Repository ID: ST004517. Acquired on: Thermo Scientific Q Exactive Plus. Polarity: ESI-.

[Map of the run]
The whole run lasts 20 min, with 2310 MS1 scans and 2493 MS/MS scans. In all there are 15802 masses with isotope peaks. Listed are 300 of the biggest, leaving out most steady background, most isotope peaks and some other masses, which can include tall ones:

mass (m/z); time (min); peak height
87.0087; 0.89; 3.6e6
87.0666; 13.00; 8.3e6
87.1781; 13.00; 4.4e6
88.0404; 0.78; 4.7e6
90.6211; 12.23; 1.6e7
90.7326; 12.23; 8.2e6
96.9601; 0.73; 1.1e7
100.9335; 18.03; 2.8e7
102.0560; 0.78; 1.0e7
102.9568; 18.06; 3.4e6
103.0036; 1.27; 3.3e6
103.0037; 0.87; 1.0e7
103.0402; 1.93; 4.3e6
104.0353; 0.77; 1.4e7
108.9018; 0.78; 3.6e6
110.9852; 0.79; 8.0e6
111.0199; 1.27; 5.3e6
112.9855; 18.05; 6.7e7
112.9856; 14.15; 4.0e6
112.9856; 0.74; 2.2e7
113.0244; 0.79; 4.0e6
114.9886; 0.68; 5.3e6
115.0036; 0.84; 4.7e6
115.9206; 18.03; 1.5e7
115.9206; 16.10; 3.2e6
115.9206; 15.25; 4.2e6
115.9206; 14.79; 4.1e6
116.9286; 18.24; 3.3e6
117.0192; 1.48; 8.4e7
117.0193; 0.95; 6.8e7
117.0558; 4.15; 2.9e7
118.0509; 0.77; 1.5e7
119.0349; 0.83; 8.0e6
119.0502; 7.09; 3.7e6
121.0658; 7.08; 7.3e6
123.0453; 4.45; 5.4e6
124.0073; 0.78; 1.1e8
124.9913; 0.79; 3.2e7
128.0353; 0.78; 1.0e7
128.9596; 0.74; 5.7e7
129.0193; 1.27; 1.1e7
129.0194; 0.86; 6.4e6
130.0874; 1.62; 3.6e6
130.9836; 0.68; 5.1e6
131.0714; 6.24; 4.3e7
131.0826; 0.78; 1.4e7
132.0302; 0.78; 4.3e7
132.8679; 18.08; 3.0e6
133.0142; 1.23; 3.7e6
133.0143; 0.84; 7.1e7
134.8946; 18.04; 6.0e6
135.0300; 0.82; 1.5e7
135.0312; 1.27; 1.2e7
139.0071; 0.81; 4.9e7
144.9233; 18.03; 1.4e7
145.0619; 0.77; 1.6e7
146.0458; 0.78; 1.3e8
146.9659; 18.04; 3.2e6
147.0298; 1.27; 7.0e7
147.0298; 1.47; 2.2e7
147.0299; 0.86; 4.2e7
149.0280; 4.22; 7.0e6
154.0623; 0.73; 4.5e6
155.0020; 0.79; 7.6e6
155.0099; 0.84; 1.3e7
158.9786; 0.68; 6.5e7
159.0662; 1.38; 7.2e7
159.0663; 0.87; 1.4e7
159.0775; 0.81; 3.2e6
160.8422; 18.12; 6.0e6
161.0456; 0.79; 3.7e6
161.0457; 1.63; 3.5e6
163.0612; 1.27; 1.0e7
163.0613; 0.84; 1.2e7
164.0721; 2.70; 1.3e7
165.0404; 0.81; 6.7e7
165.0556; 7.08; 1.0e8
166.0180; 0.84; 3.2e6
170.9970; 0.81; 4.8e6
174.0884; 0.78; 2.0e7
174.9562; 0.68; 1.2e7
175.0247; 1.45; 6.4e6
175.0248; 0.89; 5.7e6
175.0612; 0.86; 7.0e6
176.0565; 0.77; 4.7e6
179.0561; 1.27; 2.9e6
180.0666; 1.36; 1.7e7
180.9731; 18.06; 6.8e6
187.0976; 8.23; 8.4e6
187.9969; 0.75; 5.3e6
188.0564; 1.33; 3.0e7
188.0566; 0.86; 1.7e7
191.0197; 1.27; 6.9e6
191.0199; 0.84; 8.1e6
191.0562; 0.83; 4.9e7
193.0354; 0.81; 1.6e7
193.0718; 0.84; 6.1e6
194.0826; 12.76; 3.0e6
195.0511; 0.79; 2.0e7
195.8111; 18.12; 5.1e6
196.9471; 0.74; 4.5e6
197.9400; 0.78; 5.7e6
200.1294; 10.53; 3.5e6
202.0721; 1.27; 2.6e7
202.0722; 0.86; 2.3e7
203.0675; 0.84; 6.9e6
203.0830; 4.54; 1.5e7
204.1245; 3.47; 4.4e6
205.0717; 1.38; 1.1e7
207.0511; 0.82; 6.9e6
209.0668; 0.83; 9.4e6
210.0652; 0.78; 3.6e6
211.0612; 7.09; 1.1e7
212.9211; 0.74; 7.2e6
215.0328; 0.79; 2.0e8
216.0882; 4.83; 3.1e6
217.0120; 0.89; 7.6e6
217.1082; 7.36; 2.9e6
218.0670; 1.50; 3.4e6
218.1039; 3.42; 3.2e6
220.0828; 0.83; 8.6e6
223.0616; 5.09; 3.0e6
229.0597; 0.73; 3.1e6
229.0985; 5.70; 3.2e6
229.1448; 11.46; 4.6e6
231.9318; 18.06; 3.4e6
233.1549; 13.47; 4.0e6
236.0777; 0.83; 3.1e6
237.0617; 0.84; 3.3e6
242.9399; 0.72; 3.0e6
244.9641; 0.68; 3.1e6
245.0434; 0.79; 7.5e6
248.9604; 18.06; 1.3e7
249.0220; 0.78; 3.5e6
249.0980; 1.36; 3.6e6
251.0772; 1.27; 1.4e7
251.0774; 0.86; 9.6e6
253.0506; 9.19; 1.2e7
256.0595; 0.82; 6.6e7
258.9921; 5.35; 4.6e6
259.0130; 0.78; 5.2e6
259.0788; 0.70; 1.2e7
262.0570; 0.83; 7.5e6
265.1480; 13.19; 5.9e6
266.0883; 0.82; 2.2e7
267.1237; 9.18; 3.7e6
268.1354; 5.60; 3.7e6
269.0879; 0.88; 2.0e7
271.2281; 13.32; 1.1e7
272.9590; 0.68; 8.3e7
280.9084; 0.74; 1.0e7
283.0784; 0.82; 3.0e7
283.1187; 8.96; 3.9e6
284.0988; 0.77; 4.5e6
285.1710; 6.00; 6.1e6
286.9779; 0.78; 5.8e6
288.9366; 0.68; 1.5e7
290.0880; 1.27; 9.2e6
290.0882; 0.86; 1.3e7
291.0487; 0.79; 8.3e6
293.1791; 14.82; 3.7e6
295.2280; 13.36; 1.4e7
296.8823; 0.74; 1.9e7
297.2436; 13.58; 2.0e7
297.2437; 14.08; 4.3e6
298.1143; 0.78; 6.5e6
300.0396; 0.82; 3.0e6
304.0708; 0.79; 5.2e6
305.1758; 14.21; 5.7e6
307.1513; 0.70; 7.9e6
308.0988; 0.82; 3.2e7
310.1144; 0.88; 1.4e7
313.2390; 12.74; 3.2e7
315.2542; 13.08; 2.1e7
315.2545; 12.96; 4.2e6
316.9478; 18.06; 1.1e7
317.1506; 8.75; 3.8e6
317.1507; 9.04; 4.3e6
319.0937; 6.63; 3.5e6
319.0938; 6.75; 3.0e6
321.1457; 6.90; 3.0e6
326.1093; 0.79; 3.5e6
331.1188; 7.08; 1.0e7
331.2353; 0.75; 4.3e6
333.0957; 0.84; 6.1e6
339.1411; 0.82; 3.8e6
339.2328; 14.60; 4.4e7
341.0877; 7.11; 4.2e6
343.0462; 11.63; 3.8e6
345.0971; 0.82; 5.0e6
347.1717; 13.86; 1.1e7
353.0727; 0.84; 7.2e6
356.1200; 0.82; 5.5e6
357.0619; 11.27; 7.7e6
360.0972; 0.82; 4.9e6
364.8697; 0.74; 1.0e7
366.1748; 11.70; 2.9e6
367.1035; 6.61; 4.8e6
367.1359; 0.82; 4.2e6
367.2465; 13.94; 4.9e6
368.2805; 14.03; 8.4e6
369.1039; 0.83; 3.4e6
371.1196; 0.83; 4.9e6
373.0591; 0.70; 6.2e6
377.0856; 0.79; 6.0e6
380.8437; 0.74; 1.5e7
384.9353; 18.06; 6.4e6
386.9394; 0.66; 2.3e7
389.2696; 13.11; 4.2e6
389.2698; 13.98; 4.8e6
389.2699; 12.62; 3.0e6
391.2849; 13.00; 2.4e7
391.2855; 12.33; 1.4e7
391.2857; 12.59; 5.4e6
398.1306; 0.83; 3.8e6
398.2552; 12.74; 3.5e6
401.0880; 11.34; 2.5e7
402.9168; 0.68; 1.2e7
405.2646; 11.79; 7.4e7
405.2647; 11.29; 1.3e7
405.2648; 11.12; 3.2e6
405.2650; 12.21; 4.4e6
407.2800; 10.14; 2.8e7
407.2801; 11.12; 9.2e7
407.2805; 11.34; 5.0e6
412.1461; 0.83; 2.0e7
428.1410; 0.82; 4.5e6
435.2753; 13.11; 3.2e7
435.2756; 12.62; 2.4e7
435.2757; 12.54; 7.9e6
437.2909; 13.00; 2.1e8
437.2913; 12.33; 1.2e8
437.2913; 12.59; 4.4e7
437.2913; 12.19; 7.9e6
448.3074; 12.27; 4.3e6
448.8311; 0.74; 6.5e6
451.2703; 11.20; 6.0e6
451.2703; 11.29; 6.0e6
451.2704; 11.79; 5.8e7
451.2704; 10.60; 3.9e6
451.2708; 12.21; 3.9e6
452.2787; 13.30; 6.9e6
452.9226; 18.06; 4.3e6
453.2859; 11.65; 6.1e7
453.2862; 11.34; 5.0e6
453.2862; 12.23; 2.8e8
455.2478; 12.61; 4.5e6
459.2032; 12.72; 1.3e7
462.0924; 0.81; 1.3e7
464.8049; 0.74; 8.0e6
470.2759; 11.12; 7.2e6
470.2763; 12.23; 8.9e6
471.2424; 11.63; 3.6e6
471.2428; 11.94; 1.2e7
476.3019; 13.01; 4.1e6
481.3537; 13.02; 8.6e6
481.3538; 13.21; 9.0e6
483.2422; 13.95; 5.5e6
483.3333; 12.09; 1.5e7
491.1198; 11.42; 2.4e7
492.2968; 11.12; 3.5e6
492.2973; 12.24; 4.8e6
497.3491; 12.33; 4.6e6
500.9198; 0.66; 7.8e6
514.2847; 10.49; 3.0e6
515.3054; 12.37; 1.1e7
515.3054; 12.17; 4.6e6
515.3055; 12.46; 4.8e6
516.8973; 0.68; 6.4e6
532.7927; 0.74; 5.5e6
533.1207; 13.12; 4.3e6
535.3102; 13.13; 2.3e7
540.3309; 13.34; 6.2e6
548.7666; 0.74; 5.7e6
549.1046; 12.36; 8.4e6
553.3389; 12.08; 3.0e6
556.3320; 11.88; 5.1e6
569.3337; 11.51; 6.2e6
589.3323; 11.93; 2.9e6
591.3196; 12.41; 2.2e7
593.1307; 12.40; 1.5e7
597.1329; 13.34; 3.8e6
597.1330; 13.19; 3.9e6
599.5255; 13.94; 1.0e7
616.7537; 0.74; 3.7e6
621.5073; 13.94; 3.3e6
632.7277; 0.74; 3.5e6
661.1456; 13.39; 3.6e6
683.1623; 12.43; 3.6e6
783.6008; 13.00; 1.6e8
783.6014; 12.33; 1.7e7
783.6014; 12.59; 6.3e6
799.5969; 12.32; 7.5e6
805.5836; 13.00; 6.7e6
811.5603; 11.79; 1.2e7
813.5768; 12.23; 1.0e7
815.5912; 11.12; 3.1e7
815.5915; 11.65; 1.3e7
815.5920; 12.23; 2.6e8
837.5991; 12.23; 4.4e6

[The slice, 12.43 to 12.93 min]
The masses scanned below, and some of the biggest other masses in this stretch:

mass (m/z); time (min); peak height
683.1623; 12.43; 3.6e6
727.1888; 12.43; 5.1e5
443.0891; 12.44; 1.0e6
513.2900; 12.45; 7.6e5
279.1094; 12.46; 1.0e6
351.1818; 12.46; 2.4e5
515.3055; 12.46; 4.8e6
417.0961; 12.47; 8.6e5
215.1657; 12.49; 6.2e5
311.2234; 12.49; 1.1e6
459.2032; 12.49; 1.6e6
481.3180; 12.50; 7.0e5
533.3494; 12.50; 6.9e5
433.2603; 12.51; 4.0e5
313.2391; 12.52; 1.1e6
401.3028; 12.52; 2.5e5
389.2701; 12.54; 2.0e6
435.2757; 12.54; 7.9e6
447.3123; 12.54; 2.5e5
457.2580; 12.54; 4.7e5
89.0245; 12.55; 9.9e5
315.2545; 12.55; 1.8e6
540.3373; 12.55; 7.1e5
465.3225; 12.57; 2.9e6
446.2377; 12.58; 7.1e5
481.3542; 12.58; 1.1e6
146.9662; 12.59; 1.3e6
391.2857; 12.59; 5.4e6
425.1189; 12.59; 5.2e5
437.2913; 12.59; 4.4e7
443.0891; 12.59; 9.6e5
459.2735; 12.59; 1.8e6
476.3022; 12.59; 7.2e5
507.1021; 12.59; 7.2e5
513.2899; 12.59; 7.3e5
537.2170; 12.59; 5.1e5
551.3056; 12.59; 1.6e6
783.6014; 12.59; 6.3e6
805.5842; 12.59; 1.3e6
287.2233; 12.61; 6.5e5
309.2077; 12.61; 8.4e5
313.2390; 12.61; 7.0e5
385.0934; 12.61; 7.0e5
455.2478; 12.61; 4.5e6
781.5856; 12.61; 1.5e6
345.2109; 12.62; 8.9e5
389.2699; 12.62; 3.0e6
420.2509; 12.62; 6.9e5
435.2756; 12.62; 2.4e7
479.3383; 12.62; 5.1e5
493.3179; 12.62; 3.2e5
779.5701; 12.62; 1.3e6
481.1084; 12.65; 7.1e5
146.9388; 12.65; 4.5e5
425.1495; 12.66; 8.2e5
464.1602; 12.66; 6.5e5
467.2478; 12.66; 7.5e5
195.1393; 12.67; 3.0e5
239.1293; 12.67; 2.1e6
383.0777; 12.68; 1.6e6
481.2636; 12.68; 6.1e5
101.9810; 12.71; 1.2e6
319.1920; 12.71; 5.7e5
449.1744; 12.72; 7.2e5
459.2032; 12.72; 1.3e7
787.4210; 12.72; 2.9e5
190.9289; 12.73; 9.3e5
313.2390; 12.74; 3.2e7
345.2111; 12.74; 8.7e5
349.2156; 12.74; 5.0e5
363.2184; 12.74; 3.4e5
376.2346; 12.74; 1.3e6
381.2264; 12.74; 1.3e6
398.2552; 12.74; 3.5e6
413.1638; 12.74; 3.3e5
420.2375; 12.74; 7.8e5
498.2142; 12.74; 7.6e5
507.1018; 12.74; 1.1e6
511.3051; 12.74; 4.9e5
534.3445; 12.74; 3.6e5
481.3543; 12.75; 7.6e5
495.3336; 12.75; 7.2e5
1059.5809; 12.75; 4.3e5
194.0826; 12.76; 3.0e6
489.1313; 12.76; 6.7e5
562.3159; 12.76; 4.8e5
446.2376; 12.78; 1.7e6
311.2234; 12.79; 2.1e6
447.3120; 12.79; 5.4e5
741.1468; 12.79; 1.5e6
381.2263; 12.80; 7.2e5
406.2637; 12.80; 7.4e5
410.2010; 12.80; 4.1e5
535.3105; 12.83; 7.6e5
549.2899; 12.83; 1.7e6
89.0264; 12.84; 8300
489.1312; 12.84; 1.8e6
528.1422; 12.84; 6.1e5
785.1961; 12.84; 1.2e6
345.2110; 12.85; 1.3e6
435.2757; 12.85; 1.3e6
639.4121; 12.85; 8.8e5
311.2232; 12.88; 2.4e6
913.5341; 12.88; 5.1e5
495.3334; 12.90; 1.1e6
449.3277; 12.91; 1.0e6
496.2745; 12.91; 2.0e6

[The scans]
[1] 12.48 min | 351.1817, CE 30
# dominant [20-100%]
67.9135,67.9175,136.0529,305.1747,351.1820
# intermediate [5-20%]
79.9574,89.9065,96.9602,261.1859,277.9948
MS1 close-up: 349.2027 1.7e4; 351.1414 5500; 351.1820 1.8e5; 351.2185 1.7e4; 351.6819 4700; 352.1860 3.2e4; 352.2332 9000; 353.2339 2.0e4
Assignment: Ion formula probably C19H27O6-.

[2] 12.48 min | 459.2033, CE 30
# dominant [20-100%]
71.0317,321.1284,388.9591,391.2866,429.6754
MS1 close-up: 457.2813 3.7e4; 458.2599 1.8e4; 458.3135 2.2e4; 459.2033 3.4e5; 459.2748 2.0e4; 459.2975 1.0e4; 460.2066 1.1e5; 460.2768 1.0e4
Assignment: Ion formula probably C25H31O8-. Much of the strong signal is not assigned to this ion.

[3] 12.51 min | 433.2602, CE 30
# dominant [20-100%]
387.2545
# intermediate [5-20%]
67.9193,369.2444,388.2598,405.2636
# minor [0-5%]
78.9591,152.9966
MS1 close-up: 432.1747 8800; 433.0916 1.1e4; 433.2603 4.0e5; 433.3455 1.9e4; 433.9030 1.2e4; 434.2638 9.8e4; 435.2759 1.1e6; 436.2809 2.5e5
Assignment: Ion formula C25H37O6-; adduct and structure open. Estimated probability 0.96. Class: Steroids and steroid derivatives. This scan alone may not settle the call.
Peak formulas, by exact mass:
369.2444: C24H33O3- loss of CH2O2 + H2O
387.2545: C24H35O4- loss of CH2O2
405.2636: C24H37O5- loss of CO

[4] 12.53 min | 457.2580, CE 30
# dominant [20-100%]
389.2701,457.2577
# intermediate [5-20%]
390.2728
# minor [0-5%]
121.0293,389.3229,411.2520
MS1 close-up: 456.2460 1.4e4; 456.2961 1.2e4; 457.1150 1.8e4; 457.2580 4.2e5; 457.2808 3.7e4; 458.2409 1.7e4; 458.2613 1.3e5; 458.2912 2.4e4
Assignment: Ion formula probably C25H38NaO6-. Another ion of the same compound would help confirm this. Estimated probability 0.90.
Peak formulas, by exact mass:
389.2701: C24H37O4- loss of CHNaO2
457.2577: C25H38NaO6- (precursor)

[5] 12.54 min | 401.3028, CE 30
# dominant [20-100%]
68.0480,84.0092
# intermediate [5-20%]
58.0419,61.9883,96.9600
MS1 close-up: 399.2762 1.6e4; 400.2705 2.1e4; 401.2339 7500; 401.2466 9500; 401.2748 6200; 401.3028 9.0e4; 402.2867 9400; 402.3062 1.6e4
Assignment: Ion formula probably C21H41N2O5-. Another ion of the same compound would help confirm this.

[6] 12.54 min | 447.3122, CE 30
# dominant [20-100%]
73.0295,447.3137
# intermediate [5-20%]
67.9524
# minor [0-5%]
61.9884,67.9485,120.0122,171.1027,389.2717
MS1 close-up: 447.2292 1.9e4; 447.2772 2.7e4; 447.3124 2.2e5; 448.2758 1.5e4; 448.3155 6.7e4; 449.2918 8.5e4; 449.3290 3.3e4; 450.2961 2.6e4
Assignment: Ion formula C27H43O5-; adduct and structure open. This scan alone may not settle the call. Estimated probability 0.92.
Peak formulas, by exact mass:
73.0295: C3H5O2-
171.1027: C9H15O3-
447.3137: C27H43O5- (precursor)

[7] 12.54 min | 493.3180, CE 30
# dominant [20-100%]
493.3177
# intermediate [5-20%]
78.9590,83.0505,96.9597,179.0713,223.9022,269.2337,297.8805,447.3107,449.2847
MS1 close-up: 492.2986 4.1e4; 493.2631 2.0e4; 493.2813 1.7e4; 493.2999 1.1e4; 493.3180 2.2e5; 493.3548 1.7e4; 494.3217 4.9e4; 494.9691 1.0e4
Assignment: Ion formula probably C28H45O7-.

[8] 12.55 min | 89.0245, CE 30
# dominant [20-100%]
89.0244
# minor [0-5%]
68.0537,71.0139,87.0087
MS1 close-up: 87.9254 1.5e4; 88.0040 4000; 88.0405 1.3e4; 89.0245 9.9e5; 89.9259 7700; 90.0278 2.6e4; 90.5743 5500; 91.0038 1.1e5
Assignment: Likely formula C3H6O3 ([M-H]-, ion C3H5O3-). Estimated probability 0.89.
Possible structures for C3H6O3 [M-H]- (probability):
prop-2-ene-1,1,2-triol, C=C(O)C(O)O: 19%
1,1-dihydroxypropan-2-one, CC(=O)C(O)O: 11%
Dihydroxyacetone, O=C(CO)CO: 9%
Lactic acid, CC(O)C(=O)O: 9%
Glyceraldehyde, O=CC(O)CO: 7%
other: 45%
Peak formulas, by exact mass:
71.0139: C3H3O2- loss of H2O
89.0244: C3H5O3- (precursor)

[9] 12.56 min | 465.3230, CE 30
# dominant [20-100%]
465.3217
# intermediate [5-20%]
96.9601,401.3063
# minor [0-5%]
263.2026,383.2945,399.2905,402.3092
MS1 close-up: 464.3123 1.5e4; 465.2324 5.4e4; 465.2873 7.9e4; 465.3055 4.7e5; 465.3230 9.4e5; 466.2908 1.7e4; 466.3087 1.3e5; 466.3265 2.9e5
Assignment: Ion formula probably C27H45O6-.

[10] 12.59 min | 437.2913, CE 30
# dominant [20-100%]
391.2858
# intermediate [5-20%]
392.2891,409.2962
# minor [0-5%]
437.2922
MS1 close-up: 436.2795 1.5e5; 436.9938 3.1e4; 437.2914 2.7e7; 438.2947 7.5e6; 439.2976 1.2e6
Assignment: Ion formula C25H41O6-; adduct and structure open. Estimated probability 1.00.
Peak formulas, by exact mass:
391.2858: C24H39O4- loss of CH2O2
409.2962: C24H41O5- loss of CO
437.2922: C25H41O6- (precursor)

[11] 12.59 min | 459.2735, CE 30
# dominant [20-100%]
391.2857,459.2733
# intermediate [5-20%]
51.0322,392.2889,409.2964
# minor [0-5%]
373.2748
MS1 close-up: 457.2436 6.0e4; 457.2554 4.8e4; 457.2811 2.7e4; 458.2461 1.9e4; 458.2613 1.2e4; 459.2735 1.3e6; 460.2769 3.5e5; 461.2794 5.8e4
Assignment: Elutes with scan 10, and together they fit one molecule, C24H40O4, as [M+HCOO]- there and [M-H+HCOONa]- here. The ion is then C25H40NaO6-.
Peak formulas, by exact mass:
391.2857: C24H39O4- loss of CHNaO2
459.2733: C25H40NaO6- (precursor)

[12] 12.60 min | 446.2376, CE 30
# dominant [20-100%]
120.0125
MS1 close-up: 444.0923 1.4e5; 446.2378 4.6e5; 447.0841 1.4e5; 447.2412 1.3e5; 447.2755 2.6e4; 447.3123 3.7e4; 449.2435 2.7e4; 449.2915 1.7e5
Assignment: Likely formula C25H37NO4S ([M-H]-, ion C25H36NO4S-). This scan alone may not settle the call. Estimated probability 0.91.
Peak formulas, by exact mass:
120.0125: C3H6NO2S-

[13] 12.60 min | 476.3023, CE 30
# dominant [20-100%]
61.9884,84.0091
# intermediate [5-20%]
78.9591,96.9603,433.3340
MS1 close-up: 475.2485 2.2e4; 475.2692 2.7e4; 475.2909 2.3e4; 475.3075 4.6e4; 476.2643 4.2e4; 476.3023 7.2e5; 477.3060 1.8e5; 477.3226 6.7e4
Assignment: Ion formula probably C27H42NO6-. Another ion of the same compound would help confirm this. Estimated probability 0.67.
Peak formulas, by exact mass:
84.0091: C3H2NO2-

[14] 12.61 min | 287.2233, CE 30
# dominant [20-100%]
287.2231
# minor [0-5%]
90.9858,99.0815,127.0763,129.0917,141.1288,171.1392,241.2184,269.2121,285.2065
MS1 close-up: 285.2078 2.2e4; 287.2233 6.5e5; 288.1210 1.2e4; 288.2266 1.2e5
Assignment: Ion formula C16H31O4-; adduct and structure open. Estimated probability 1.00.
Peak formulas, by exact mass:
99.0815: C6H11O-
127.0763: C7H11O2-
129.0917: C7H13O2-
141.1288: C9H17O-
171.1392: C10H19O2-
269.2121: C16H29O3- loss of H2O
287.2231: C16H31O4- (precursor)

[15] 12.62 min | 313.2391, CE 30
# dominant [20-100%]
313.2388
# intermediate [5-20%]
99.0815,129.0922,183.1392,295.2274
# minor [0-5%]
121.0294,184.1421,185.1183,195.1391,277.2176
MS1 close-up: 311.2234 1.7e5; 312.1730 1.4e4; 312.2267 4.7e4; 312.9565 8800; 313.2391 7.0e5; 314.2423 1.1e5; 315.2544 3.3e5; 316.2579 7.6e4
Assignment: C18H34O4, seen as [M-H]-: FA 18:1;O2. Only the carbons, unsaturation and extra oxygens of the chain are known.
Peak formulas, by exact mass:
99.0815: C6H11O-
129.0922: C7H13O2-
183.1392: C11H19O2-
195.1391: C12H19O2-
277.2176: C18H29O2- loss of 2 H2O
295.2274: C18H31O3- loss of H2O
313.2388: C18H33O4- (precursor)

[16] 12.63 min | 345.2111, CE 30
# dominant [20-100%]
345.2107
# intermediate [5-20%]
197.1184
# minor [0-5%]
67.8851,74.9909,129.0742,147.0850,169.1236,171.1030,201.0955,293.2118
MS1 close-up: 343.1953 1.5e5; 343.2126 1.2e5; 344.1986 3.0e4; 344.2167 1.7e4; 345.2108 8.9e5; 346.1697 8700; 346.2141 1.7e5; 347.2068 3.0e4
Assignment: Likely formula C18H34O4S ([M-H]-, ion C18H33O4S-). Estimated probability 0.96. Class: Fatty Acyls.
Peak formulas, by exact mass:
74.9909: C2H3OS-
129.0742: C7H13S-
147.0850: C7H15OS-
169.1236: C10H17O2-
171.1030: C9H15O3-
197.1184: C11H17O3-
201.0955: C10H17O2S-
293.2118: C18H29O3-
345.2107: C18H33O4S- (precursor)

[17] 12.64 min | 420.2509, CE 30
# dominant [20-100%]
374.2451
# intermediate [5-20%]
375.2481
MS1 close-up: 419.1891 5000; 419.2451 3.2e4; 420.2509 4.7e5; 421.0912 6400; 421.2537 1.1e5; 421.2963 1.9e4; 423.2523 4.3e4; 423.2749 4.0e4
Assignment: Ion formula probably C22H34N3O5-. Estimated probability 0.66.
Peak formulas, by exact mass:
374.2451: C21H32N3O3- loss of CH2O2

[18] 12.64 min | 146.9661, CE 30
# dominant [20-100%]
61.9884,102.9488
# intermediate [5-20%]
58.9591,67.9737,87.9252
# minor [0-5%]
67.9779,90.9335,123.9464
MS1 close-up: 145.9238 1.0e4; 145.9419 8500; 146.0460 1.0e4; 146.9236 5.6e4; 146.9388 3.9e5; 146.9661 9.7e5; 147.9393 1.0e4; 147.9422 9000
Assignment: Likely inorganic or metal-containing ion. This scan alone may not settle the call. Estimated probability 0.78.

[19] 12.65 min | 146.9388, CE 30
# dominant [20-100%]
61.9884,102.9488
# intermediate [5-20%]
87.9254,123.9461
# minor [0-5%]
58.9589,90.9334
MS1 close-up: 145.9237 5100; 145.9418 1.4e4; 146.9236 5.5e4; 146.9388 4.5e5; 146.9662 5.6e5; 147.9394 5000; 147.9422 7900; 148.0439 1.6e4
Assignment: Likely inorganic or metal-containing ion. This scan alone may not settle the call. Estimated probability 0.78. The spectrum may be mixed.

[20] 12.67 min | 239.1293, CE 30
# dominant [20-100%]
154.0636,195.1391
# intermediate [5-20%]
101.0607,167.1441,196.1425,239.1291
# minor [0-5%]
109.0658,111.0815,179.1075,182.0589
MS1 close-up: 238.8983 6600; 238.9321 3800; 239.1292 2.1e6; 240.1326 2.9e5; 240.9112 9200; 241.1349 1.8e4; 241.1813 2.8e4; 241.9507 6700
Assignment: Ion formula C13H19O4-; adduct and structure open. Possibly formed in the source. Estimated probability 0.99.
Peak formulas, by exact mass:
101.0607: C5H9O2-
154.0636: C8H10O3-•
167.1441: C11H19O- loss of C2O3
195.1391: C12H19O2- loss of CO2
239.1291: C13H19O4- (precursor)

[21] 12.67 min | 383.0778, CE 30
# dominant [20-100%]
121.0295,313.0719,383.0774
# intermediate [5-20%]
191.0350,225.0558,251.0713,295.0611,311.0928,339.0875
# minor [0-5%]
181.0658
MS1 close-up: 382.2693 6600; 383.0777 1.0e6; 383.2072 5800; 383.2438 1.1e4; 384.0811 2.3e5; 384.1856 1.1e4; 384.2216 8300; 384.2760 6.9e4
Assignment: Likely formula C20H16O8 ([M-H]-, ion C20H15O8-). Estimated probability 0.96.
Possible structures for C20H16O8 [M-H]- (probability):
O=C1OCCOC(=O)c2ccc(cc2)C(=O)OCCOC(=O)c2ccc1cc2: 34%
O=C1OCCOC(=O)c2ccccc2C(=O)OCCOC(=O)c2ccccc21: 15%
O=C1OCCOC(=O)c2cccc(c2)C(=O)OCCOC(=O)c2cccc1c2: 9%
other: 42%
Peak formulas, by exact mass:
121.0295: C7H5O2-
181.0658: C13H9O-
191.0350: C10H7O4-
225.0558: C14H9O3-
251.0713: C16H11O3-
295.0611: C17H11O5- loss of C3H4O3
311.0928: C18H15O5- loss of C2O3
313.0719: C17H13O6- loss of C3H2O2
339.0875: C19H15O6- loss of CO2
383.0774: C20H15O8- (precursor)

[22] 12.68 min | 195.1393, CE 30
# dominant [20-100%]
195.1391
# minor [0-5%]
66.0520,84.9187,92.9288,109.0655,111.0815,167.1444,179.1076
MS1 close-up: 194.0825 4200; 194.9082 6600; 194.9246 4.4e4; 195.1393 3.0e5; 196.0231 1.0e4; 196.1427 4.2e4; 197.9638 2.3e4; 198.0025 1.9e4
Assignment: Appears at about the same time as scan 20, whose fragments include this mass, so it may be a piece formed before the scan. From this scan alone: Likely formula C12H20O2 ([M-H]-, ion C12H19O2-). Estimated probability 0.98.
Peak formulas, by exact mass:
109.0655: C7H9O- loss of C5H10O
111.0815: C7H11O- loss of C5H8O
167.1444: C11H19O- loss of CO
179.1076: C11H15O2- loss of CH4
195.1391: C12H19O2- (precursor)

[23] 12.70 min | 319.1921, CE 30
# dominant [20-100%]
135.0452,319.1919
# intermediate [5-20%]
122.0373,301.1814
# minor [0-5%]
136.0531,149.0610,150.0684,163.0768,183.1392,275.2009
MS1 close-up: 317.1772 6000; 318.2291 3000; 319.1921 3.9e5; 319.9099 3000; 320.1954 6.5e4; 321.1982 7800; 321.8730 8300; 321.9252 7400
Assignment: Likely formula C19H28O4 ([M-H]-, ion C19H27O4-). Estimated probability 0.99.
Possible structures for C19H28O4 [M-H]- (probability):
Cc1cc(O)cc2c1OC(C)(CCCC(C)CCC(=O)O)CC2 (in silico): 12%
5'-Carboxy-alpha-chromanol, Cc1c(C)c2c(c(C)c1O)CCC(C)(CCCC(C)C(=O)O)O2: 9%
other: 79%
Peak formulas, by exact mass:
122.0373: C7H6O2-•
135.0452: C8H7O2-
149.0610: C9H9O2-
183.1392: C11H19O2-
301.1814: C19H25O3- loss of H2O
319.1919: C19H27O4- (precursor)

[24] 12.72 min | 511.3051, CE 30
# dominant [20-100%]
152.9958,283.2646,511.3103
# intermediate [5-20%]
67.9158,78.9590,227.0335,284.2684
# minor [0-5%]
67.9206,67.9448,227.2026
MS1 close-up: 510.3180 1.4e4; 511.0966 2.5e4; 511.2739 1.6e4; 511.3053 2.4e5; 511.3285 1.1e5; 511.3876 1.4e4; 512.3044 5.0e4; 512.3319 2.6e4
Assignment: Fragments are those of a lysophosphatidylglycerol. Mass fits LPG 18:0, C24H49O9P, as [M-H]-.
Peak formulas, by exact mass:
78.9590: O3P-
152.9958: C3H6O5P-
227.0335: C6H12O7P-
283.2646: C18H35O2-

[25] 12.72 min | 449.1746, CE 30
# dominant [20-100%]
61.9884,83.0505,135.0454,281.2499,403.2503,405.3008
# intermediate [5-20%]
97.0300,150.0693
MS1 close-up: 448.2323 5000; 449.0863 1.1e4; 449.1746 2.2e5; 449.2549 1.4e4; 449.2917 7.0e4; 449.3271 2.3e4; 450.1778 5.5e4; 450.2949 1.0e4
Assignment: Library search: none. No formula scored well.

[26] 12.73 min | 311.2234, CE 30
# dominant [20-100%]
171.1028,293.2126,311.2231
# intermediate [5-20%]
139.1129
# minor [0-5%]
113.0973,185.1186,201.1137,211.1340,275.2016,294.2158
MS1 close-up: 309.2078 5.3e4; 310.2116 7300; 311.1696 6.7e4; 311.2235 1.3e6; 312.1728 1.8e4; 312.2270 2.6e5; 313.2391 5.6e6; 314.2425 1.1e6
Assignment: Ion formula C18H31O4-; adduct and structure open. Estimated probability 1.00.
Peak formulas, by exact mass:
113.0973: C7H13O-
139.1129: C9H15O-
171.1028: C9H15O3-
185.1186: C10H17O3-
201.1137: C10H17O4-
211.1340: C12H19O3-
275.2016: C18H27O2- loss of 2 H2O
293.2126: C18H29O3- loss of H2O
311.2231: C18H31O4- (precursor)

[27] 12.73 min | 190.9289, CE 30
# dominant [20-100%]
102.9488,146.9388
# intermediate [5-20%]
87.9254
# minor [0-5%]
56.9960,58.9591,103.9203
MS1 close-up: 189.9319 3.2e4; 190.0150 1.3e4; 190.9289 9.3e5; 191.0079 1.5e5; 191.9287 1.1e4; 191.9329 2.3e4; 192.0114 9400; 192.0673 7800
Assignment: Likely inorganic or metal-containing ion. Estimated probability 0.80.

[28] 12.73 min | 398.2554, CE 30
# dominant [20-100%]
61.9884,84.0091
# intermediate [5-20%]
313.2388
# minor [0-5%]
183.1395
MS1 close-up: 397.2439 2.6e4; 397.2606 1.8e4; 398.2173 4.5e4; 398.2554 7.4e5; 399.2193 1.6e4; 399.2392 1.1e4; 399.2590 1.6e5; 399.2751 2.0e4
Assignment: Precursor ion composition C21H36NO6-; no structure assigned.
Peak formulas, by exact mass:
84.0091: C3H2NO2-
313.2388: C18H33O4- loss of C3H3NO2

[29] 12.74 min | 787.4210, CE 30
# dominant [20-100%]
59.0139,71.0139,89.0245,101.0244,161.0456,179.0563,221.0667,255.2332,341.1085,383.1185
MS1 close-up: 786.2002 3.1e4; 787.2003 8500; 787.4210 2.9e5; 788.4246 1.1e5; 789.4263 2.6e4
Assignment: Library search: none. No formula scored well.

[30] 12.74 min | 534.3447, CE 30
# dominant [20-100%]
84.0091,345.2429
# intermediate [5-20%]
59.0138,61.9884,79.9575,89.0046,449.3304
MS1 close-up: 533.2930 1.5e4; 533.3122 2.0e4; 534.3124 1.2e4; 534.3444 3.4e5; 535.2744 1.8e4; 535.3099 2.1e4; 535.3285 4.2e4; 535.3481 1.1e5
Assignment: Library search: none. Tentative formulas, best first: C30H48NO7-, score 0.81. Under C30H48NO7-: fragment formulas: 345.2429 C22H33O3-, 84.0091 C3H2NO2-, 59.0138 C2H3O2-.

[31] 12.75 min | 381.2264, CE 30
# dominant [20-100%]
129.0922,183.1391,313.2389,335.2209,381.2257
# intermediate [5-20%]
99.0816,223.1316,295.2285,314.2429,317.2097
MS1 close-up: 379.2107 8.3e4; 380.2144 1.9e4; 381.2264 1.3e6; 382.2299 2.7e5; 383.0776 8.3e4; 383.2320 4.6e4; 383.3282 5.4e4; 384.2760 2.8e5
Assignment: Ion formula C19H34NaO6-; adduct and structure open. Another ion of the same compound would help confirm this. Estimated probability 0.98.
Peak formulas, by exact mass:
99.0816: C6H11O-
129.0922: C7H13O2-
183.1391: C11H19O2-
223.1316: C11H20NaO3-
295.2285: C18H31O3- loss of CH3NaO3
313.2389: C18H33O4- loss of CHNaO2
317.2097: C18H30NaO3- loss of CH2O2 + H2O
335.2209: C18H32NaO4- loss of CH2O2
381.2257: C19H34NaO6- (precursor)

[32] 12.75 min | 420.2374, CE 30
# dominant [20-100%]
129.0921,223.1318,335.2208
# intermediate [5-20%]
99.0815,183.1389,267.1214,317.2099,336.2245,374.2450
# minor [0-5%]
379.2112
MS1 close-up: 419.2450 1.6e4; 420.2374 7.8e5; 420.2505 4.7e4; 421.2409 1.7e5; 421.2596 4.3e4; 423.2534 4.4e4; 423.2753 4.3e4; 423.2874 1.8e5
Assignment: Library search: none. No formula scored well.

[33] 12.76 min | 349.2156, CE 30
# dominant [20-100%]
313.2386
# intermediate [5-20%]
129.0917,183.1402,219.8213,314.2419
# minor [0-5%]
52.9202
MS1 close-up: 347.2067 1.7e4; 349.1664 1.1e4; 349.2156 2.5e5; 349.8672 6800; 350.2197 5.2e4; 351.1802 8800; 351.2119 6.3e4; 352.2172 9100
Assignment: Likely formula C18H34O4 ([M+Cl]-, ion C18H34ClO4-). Estimated probability 0.87.
Peak formulas, by exact mass:
129.0917: C7H13O2-
313.2386: C18H33O4- loss of HCl

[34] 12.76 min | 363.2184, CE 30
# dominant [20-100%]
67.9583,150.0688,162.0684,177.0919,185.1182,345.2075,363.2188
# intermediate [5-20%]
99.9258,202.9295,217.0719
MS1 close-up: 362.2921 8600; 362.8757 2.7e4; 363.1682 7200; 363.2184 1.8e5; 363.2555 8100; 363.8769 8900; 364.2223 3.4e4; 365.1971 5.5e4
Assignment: Ion formula C21H31O5-; adduct and structure open. Estimated probability 1.00.
Peak formulas, by exact mass:
150.0688: C9H10O2-•
162.0684: C10H10O2-•
177.0919: C11H13O2-
185.1182: C10H17O3-
345.2075: C21H29O4- loss of H2O
363.2188: C21H31O5- (precursor)

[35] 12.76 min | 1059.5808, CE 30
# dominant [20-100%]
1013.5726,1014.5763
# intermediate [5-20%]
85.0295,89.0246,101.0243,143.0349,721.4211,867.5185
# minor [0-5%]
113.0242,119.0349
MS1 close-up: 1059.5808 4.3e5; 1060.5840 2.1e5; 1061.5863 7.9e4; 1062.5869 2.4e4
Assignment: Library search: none. No formula scored well. Losses from the precursor: CH2O2 to 1013.5726.

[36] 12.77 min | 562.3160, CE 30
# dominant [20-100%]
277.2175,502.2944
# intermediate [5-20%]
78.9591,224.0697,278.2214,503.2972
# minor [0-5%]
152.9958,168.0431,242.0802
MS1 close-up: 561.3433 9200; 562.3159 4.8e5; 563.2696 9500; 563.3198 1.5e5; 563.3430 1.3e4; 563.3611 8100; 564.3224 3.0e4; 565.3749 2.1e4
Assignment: Level 3: LPC 18:3 | C26H48NO7P | [M+HCOO]-.
Peak formulas, by exact mass:
78.9591: O3P-
152.9958: C3H6O5P-
224.0697: C7H15NO5P-
242.0802: C7H17NO6P-
277.2175: C18H29O2-
502.2944: C25H45NO7P- loss of C2H4O2

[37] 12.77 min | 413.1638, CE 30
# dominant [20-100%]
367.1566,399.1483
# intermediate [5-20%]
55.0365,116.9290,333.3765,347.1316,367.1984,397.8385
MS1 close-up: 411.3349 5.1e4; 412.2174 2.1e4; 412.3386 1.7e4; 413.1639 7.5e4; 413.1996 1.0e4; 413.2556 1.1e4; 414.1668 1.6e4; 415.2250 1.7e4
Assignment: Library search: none. Tentative formulas, best first: C23H26ClN2O3-, score 0.49. Losses from the precursor: CH2O2 to 367.1566.

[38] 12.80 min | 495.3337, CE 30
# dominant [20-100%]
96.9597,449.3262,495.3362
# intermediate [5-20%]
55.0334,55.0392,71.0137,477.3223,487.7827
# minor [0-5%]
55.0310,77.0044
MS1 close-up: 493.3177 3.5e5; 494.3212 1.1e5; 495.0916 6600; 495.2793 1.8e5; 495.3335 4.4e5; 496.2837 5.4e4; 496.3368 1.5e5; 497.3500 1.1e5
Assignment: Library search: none. No formula scored well. Losses from the precursor: H2O to 477.3223.

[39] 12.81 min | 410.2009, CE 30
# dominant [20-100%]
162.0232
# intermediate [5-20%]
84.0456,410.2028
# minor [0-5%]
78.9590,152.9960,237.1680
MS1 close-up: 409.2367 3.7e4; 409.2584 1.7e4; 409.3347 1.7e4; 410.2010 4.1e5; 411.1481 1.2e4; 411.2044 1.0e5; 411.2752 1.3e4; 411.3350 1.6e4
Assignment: Likely formula C21H33NO5S ([M-H]-, ion C21H32NO5S-). Estimated probability 0.79.
Peak formulas, by exact mass:
84.0456: C4H6NO-
162.0232: C5H8NO3S-
410.2028: C21H32NO5S- (precursor)

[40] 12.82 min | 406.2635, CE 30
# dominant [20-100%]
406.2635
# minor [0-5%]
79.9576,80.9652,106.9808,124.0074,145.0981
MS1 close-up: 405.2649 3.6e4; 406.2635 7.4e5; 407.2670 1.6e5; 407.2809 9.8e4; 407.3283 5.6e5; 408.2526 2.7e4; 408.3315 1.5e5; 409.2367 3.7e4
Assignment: Likely formula C20H41NO5S ([M-H]-, ion C20H40NO5S-). Estimated probability 0.98.
Possible structures for C20H41NO5S [M-H]- (probability):
CCCCCCC(O)CCCCCCCCCCC(=O)NCCS(=O)(=O)O (in silico): 5%
CCCCCCCCC(O)CCCCCCCCC(=O)NCCS(=O)(=O)O (in silico): 3%
CCCCCCCCCC(O)CCCCCCCC(=O)NCCS(=O)(=O)O (in silico): 3%
other: 89%
Peak formulas, by exact mass:
80.9652: HO3S-
106.9808: C2H3O3S-
124.0074: C2H6NO3S-
406.2635: C20H40NO5S- (precursor)

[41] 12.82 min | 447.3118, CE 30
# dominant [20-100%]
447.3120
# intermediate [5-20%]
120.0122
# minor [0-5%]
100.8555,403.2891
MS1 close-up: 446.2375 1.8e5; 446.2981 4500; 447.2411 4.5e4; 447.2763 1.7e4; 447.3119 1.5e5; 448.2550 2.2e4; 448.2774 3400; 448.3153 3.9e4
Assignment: Ion formula probably C27H43O5-. This scan alone may not settle the call.

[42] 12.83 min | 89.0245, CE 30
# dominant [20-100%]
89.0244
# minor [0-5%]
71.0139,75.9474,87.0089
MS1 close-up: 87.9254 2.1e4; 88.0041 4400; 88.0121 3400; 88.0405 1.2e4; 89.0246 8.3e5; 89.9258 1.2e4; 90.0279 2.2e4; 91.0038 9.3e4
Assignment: Likely formula C3H6O3 ([M-H]-, ion C3H5O3-).

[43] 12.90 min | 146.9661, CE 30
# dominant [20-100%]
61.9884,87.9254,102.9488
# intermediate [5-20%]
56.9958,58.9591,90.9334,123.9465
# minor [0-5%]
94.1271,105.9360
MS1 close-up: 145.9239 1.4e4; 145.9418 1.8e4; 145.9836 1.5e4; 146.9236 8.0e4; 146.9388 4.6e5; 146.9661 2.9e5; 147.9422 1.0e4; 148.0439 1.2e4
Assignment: Likely inorganic or metal-containing ion. Estimated probability 0.80. The spectrum may be mixed.

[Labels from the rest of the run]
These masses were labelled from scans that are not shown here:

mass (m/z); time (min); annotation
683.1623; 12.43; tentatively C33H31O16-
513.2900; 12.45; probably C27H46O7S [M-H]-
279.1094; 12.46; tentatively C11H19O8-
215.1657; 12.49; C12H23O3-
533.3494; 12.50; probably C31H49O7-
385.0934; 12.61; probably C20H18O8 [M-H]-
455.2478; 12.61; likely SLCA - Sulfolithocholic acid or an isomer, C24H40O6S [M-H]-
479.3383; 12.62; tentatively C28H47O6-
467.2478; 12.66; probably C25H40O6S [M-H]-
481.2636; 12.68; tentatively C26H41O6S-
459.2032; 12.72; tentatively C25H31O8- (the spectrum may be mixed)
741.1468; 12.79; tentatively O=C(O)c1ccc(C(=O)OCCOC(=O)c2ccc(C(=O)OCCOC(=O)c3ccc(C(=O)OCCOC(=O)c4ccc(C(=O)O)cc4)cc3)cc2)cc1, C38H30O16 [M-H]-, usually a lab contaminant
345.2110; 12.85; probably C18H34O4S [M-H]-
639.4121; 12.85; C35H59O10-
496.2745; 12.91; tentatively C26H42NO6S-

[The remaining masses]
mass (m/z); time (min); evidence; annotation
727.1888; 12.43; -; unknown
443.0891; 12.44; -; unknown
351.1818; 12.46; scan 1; tentatively C19H27O6-
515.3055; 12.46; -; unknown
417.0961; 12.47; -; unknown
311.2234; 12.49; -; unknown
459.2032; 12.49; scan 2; tentatively C25H31O8- (the spectrum may be mixed)
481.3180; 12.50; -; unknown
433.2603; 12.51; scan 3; probably C25H37O6-
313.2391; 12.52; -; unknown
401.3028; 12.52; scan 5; tentatively C21H41N2O5-
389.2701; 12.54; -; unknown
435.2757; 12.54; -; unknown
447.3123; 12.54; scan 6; probably C27H43O5-
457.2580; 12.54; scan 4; tentatively C25H38NaO6-
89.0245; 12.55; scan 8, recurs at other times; probably C3H6O3 [M-H]- (perhaps background, or a peak's tail)
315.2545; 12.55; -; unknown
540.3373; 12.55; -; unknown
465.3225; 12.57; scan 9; tentatively C27H45O6-
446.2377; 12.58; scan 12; probably C25H37NO4S [M-H]-
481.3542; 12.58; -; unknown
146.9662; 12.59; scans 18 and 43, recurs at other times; probably an inorganic or metal-containing ion (perhaps background, or a peak's tail)
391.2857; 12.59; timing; probably [M-H]- of the molecule that gives 437.2913 (C24H40O4)
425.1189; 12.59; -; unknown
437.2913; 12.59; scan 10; C25H41O6-, which with 391.2857 and 459.2735 fits [M+HCOO]- of C24H40O4
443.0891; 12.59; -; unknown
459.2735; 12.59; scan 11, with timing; probably [M-H+HCOONa]- of the molecule that gives 437.2913 (C24H40O4)
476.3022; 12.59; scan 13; tentatively C27H42NO6-
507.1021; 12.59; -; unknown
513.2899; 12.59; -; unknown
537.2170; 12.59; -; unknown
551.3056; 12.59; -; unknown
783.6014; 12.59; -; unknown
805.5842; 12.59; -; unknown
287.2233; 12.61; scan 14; C16H31O4-
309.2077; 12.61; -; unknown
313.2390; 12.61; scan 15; putatively FA 18:1;O2, C18H34O4 [M-H]-
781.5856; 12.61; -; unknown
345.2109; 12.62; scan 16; probably C18H34O4S [M-H]-
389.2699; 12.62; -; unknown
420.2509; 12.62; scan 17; tentatively C22H34N3O5-
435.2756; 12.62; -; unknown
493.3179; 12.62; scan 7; tentatively C28H45O7-
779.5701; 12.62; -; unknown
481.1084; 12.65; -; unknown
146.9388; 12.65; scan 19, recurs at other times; probably an inorganic or metal-containing ion (perhaps background, or a peak's tail)
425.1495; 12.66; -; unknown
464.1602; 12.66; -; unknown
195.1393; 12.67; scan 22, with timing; C12H19O2-, probably an in-source fragment of the molecule that gives 239.1293 (C13H19O4-)
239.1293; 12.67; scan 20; C13H19O4-
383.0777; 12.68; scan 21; probably C20H16O8 [M-H]-
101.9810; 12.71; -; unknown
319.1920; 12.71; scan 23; probably C19H28O4 [M-H]-
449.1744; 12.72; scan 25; unknown
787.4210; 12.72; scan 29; unknown
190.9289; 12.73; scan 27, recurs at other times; probably an inorganic or metal-containing ion (perhaps background, or a peak's tail)
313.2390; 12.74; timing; probably [M-H]- of the molecule that gives 349.2156 (C18H34O4)
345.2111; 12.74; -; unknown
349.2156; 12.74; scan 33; probably C18H34O4 [M+Cl]-
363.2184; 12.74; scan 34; C21H31O5-
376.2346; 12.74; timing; probably [M+NO3]- of the molecule that gives 349.2156 (C18H34O4)
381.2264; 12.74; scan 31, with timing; probably [M-H+HCOONa]- of the molecule that gives 349.2156 (C18H34O4)
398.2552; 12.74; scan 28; C21H36NO6-
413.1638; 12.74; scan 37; unknown
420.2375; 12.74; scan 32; unknown
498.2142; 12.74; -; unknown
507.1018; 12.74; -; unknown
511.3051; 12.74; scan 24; LPG 18:0, C24H49O9P [M-H]-
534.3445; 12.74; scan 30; unknown
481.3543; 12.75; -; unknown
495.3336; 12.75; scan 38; unknown
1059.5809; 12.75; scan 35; unknown
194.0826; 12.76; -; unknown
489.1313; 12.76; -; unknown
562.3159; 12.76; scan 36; LPC 18:3, C26H48NO7P [M+HCOO]-
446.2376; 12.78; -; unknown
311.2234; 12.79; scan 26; C18H31O4-
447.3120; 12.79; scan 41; tentatively C27H43O5-
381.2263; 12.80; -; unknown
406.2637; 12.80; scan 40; probably C20H41NO5S [M-H]-
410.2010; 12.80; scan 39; probably C21H33NO5S [M-H]-
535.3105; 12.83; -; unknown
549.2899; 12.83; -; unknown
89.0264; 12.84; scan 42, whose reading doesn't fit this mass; unknown
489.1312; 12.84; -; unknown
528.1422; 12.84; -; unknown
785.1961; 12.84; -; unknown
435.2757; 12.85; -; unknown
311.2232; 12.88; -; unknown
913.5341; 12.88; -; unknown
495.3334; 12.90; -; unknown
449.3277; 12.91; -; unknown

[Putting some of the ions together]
- At 12.59 min, 3 masses probably come from one molecule, C24H40O4: 437.2913 [M+HCOO]-, 391.2857 [M-H]- and 459.2735 [M-H+HCOONa]-.
- At 12.74 min, 4 masses probably come from one molecule, C18H34O4: 349.2156 [M+Cl]-, 313.2390 [M-H]-, 376.2346 [M+NO3]- and 381.2264 [M-H+HCOONa]-.